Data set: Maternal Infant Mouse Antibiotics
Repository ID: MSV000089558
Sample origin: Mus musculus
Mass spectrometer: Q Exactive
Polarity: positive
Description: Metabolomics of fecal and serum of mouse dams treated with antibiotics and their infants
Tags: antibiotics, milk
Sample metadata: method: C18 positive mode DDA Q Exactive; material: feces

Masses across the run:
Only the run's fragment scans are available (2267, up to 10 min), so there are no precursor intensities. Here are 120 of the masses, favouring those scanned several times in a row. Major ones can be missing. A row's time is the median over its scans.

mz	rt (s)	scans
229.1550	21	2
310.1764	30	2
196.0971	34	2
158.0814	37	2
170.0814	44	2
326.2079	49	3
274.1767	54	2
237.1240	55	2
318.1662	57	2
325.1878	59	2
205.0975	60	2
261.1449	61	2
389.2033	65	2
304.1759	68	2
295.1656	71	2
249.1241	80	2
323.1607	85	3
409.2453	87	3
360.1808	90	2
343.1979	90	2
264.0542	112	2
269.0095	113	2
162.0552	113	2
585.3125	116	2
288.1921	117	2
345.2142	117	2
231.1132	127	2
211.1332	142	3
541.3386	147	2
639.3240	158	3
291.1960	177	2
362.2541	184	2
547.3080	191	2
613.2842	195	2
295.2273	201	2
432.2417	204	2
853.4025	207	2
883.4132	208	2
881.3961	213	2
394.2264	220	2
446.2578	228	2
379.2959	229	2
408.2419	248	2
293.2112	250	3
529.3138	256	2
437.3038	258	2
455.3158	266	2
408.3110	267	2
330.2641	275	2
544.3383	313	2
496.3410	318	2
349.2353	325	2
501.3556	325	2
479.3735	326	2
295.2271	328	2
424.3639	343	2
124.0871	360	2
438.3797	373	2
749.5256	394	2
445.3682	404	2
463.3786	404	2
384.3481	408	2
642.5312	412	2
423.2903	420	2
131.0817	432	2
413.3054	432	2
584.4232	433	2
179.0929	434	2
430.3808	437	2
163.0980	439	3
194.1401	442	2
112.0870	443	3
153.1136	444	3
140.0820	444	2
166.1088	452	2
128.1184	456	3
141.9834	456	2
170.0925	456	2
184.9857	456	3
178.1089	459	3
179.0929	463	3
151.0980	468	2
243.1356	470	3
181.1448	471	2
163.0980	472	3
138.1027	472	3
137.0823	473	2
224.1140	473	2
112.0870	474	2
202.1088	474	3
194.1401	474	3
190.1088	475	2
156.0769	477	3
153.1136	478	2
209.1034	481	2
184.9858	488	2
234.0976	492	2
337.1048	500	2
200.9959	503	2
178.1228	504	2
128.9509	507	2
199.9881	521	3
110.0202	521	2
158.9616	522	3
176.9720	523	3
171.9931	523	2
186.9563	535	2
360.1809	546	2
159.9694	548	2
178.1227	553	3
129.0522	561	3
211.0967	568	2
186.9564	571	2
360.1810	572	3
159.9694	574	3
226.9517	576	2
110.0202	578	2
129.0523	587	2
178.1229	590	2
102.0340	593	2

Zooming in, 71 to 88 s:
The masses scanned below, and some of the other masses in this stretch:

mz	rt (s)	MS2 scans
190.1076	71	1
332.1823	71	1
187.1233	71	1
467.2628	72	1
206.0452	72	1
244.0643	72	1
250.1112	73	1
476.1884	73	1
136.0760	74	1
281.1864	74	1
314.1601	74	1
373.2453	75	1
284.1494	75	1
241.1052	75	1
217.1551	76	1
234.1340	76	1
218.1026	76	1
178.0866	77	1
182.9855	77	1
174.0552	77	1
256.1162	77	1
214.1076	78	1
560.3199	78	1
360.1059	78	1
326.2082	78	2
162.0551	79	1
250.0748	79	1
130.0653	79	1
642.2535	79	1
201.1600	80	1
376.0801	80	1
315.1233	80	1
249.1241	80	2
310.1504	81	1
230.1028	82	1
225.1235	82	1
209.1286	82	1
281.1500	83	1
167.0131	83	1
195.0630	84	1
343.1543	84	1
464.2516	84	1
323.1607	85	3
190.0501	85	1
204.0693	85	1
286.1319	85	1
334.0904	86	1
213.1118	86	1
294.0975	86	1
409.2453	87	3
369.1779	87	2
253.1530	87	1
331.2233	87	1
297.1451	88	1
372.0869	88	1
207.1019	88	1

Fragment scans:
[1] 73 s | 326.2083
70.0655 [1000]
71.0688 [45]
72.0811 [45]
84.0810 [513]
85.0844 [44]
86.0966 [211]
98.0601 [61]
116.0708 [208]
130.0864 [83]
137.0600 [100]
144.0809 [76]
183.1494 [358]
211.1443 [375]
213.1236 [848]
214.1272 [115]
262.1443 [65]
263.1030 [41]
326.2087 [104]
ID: [M+H]+ of C16H27N3O4; a weak lead is Ile-Pro-Pro, CCC(C)C(N)C(=O)N1CCCC1C(=O)N1CCCC1C(=O)O or something close to it.

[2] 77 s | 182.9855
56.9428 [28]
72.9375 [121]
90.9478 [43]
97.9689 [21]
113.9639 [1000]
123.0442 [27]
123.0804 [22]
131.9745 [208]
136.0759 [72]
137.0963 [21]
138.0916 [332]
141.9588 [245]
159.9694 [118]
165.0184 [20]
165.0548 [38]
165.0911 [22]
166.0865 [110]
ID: Reads as inorganic or metal-containing ion.

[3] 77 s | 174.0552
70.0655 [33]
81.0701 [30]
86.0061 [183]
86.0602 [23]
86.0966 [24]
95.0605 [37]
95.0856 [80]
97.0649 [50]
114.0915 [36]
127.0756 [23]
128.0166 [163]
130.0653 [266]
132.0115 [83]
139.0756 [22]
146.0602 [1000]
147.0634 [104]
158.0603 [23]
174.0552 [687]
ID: C10H8NO2+; most likely C10H7NO2 as [M+H]+. No structure assigned. A better scan would help confirm this.
Chance of each structure for C10H7NO2 [M+H]+: 2-quinolinecarboxylic acid, O=C(O)c1ccc2ccccc2n1 17%; not listed 83%

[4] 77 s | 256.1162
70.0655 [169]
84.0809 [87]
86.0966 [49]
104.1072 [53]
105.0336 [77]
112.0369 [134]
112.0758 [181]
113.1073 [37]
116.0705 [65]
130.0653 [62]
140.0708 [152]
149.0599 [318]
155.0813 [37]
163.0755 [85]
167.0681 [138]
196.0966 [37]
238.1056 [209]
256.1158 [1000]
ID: C10H19NNaO5+; most likely C10H19NO5 as [M+Na]+. No structure assigned. Another ion of the same compound would help confirm this.

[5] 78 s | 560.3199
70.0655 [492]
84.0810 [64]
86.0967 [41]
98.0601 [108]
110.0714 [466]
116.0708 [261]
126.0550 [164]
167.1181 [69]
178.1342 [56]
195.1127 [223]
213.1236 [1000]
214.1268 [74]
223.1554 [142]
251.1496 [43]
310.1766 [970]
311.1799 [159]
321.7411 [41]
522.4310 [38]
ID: C27H42N7O6+; most likely C27H41N7O6 as [M+H]+. No structure assigned.

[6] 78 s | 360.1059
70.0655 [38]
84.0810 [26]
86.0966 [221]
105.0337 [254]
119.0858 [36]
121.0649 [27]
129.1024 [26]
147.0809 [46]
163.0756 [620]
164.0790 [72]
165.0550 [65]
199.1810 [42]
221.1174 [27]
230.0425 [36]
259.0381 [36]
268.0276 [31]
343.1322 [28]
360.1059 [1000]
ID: C16H19NNaO7+; most likely C16H19NO7 as [M+Na]+. No structure assigned. Another ion of the same compound would help confirm this.

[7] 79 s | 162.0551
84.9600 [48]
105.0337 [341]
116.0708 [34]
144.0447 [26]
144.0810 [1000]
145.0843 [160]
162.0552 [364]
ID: Composition C9H8NO2+; not identified further. A better scan would help confirm this. Some main peaks are unassigned, so the spectrum may be mixed.

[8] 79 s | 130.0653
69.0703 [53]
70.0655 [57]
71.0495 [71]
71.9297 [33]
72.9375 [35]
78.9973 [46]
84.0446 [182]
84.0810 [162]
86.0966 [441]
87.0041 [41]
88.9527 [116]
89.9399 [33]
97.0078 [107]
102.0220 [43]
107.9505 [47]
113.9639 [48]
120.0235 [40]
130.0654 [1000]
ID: Composition C9H8N+; not identified further. Possibly formed in the source. Some main peaks are unassigned, so the spectrum may be mixed.

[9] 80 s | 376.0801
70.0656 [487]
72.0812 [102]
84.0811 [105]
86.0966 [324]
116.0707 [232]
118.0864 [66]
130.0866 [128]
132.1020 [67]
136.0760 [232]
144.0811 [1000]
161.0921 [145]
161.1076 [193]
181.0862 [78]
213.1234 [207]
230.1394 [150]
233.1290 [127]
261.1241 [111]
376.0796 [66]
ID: Elutes with scan 6, and the two masses fit one molecule, C16H19NO7, as [M+Na]+ there and [M+K]+ here. Without that clue: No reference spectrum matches. No formula scored well. Low-mass fragments fit 144.0811 C10H10N+, 136.0760 C8H10NO+, 116.0707 C5H10NO2+, 86.0966 C5H12N+, 70.0656 C4H8N+.

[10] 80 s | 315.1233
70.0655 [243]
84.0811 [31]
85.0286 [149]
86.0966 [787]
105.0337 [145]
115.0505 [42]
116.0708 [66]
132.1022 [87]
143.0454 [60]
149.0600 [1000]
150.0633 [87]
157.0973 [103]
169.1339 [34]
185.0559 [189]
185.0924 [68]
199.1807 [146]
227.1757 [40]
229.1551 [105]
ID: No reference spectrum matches. No formula scored well. Low-mass fragments fit 157.0973 C7H13N2O2+, 132.1022 C6H14NO2+, 86.0966 C5H12N+, 85.0286 C4H5O2+, 70.0655 C4H8N+.

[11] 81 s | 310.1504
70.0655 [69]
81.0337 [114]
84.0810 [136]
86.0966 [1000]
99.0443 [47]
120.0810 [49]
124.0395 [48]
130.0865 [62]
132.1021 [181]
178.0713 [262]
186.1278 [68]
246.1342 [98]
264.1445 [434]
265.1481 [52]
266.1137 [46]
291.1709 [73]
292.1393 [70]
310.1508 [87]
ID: C12H24NO8+; most likely C12H23NO8 as [M+H]+. No structure assigned. Likely class: Carboxylic acids and derivatives.
Chance of each structure for C12H23NO8 [M+H]+: CCC(C)C(NC(=O)C(O)C(O)C(O)C(O)CO)C(=O)O (in silico) 16%; CC(C)CC(NC(=O)C(O)C(O)C(O)C(O)CO)C(=O)O 12%; not listed 72%

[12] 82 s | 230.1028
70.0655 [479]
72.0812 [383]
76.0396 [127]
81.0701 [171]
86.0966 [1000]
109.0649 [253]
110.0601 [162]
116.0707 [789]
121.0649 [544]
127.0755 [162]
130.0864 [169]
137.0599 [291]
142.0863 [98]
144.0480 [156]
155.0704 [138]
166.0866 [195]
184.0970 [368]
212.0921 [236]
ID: C10H16NO5+; most likely C10H15NO5 as [M+H]+. No structure assigned. Likely class: Carboxylic acids and derivatives.

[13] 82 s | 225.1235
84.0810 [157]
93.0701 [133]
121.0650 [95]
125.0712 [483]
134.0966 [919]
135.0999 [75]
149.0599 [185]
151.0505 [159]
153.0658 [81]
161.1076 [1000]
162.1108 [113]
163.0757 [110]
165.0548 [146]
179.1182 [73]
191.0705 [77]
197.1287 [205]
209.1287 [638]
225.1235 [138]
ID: Composition C11H17N2O3+; not identified further.

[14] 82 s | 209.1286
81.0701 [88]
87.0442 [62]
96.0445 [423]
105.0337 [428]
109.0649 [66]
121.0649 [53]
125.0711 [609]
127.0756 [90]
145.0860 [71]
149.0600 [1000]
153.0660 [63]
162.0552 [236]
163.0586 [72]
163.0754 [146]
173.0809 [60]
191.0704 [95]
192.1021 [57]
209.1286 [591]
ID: Composition C11H17N2O2+; not identified further.

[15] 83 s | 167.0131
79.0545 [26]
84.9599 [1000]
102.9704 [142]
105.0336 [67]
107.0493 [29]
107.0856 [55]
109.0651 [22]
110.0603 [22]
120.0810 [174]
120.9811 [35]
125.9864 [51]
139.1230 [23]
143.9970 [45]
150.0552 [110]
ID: Probably not a sample metabolite as such: calcium adduct ion, CaC5H7N2O2+.

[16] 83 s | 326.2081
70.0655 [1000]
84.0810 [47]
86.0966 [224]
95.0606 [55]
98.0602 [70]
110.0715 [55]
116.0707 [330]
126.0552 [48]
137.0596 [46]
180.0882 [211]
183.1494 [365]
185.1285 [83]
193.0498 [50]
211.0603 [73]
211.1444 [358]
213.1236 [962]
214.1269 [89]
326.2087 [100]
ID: [M+H]+ of C16H27N3O4; a weak lead is Ile-Pro-Pro, CCC(C)C(N)C(=O)N1CCCC1C(=O)N1CCCC1C(=O)O or something close to it. Likely class: Polypeptides.

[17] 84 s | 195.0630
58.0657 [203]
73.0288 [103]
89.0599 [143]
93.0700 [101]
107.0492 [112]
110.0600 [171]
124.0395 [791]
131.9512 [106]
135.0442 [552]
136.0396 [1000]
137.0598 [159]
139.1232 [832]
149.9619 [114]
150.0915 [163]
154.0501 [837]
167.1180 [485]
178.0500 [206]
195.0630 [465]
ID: Tentative composition C8H12NaO4+. A better scan would help confirm this. Some main peaks are unassigned, so the spectrum may be mixed.

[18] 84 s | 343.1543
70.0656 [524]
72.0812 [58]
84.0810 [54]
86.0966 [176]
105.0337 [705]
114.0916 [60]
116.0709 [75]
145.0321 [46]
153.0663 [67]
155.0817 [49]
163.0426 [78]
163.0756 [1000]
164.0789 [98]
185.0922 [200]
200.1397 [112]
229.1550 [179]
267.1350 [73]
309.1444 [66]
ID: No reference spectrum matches. No formula scored well. Low-mass fragments fit 153.0663 C7H9N2O2+, 116.0709 C5H10NO2+, 114.0916 C6H12NO+, 86.0966 C5H12N+, 70.0656 C4H8N+.

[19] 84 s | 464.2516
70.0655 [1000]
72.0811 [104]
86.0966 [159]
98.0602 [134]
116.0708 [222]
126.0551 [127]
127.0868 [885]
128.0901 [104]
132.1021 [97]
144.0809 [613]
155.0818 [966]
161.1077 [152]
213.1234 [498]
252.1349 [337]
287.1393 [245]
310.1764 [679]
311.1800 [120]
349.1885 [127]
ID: Likely NCC(=O)N1CCCC1C(=O)N1CCCC1C(=O)N1CCCC1C(=O)N1CCCC1C(=O)O or a close isomer (C22H33N5O6, [M+H]+).

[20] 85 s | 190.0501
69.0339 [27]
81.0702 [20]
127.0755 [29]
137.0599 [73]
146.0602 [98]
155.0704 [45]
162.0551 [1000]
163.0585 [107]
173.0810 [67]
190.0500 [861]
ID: [M+H]+ of C10H7NO3, probably Kynurenic acid, O=C(O)c1cc(=O)c2ccccc2[nH]1.
Chance of each structure for C10H7NO3 [M+H]+: Kynurenic acid, O=C(O)c1cc(=O)c2ccccc2[nH]1 76%; not listed 24%

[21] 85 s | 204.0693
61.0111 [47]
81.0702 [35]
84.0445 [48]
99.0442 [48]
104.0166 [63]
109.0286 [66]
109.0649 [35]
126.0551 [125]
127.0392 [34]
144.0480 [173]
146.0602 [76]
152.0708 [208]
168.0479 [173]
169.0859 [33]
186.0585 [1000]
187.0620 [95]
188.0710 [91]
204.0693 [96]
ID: Composition C8H14NO3S+; not identified further.

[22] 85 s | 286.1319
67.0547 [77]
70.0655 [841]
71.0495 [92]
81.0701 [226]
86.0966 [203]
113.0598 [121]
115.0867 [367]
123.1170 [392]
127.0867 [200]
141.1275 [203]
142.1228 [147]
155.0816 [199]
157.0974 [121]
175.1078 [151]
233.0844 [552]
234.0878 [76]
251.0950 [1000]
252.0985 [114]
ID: Tentative composition C10H24NO6S+.

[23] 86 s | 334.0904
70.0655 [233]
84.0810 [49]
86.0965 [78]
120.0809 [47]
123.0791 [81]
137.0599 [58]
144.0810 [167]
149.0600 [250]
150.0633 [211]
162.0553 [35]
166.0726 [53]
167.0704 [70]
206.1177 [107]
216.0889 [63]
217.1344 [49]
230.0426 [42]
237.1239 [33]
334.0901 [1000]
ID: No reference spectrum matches. No formula scored well. Low-mass fragments fit 166.0726 C6H8N5O+, 144.0810 C10H10N+, 137.0599 C8H9O2+, 86.0965 C5H12N+, 70.0655 C4H8N+.

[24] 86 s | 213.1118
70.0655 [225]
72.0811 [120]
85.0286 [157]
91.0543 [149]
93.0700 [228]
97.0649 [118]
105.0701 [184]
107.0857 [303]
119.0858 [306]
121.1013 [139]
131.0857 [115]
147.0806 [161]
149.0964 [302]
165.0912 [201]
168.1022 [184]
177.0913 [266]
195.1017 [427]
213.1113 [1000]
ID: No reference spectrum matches. No formula scored well. Precursor loses H2O to 195.1017, 2 H2O to 177.0913, CH2O2 + H2O to 149.0964. Low-mass fragments fit 149.0964 C10H13O+, 119.0858 C9H11+, 107.0857 C8H11+, 93.0700 C7H9+, 70.0655 C4H8N+.

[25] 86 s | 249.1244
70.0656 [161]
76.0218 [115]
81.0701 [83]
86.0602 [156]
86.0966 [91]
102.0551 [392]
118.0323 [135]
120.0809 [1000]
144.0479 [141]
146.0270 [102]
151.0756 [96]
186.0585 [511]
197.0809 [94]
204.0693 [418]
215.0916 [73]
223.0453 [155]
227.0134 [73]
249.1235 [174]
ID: C13H17N2O3+; most likely C13H16N2O3 as [M+H]+. No structure assigned. A better scan would help confirm this.

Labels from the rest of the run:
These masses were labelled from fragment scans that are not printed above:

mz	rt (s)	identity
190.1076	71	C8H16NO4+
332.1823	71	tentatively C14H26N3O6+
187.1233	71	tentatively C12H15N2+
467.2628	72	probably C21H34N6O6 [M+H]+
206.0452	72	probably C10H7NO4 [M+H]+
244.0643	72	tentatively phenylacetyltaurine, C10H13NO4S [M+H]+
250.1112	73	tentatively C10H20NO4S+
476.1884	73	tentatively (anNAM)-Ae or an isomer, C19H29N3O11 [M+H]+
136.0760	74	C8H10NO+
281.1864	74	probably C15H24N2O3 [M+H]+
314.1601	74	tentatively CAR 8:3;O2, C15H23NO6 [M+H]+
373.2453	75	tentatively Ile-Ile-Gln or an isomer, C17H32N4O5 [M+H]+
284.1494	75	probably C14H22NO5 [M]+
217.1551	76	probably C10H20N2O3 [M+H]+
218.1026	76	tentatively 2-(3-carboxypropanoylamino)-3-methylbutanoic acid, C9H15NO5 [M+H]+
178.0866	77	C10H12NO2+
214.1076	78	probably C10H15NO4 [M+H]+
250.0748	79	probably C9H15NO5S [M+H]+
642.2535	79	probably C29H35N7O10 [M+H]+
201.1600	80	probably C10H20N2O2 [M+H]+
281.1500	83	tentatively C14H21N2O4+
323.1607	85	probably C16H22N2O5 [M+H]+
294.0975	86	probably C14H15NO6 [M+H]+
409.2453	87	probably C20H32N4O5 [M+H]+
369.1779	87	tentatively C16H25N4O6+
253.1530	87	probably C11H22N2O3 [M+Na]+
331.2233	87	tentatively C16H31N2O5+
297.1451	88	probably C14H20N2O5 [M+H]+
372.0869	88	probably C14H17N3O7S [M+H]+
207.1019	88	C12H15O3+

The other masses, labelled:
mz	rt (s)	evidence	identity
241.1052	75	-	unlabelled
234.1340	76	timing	probably [M+H]+ of the molecule that gives 256.1162 (C10H19NO5)
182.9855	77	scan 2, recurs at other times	probably an inorganic or metal-containing ion (perhaps background, or a peak's tail)
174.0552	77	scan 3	probably C10H7NO2 [M+H]+
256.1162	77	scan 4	probably C10H19NO5 [M+Na]+
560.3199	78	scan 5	probably C27H41N7O6 [M+H]+
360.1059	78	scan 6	probably C16H19NO7 [M+Na]+
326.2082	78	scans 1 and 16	tentatively Ile-Pro-Pro or an isomer, C16H27N3O4 [M+H]+
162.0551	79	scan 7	probably C9H8NO2+ (the spectrum may be mixed)
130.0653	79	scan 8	probably C9H8N+ (the spectrum may be mixed)
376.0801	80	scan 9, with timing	probably [M+K]+ of the molecule that gives 360.1059 (C16H19NO7)
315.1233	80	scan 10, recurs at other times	unlabelled (perhaps background, or a peak's tail)
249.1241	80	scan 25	probably C13H16N2O3 [M+H]+
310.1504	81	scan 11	probably C12H23NO8 [M+H]+
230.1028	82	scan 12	probably C10H15NO5 [M+H]+
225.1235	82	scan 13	C11H17N2O3+
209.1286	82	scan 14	C11H17N2O2+
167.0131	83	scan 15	probably a calcium adduct ion
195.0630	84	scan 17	tentatively C8H12NaO4+ (the spectrum may be mixed)
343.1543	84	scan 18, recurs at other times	unlabelled (perhaps background, or a peak's tail)
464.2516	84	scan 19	likely NCC(=O)N1CCCC1C(=O)N1CCCC1C(=O)N1CCCC1C(=O)N1CCCC1C(=O)O or an isomer, C22H33N5O6 [M+H]+
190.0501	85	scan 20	likely Kynurenic acid, C10H7NO3 [M+H]+
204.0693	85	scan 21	C8H14NO3S+
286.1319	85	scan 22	tentatively C10H24NO6S+
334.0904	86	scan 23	unlabelled
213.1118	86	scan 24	unlabelled

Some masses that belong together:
- At 77 s, 2 masses probably come from one molecule, C10H19NO5: 256.1162 [M+Na]+ and 234.1340 [M+H]+.
- At 78 s, 2 masses probably come from one molecule, C16H19NO7: 360.1059 [M+Na]+ and 376.0801 [M+K]+.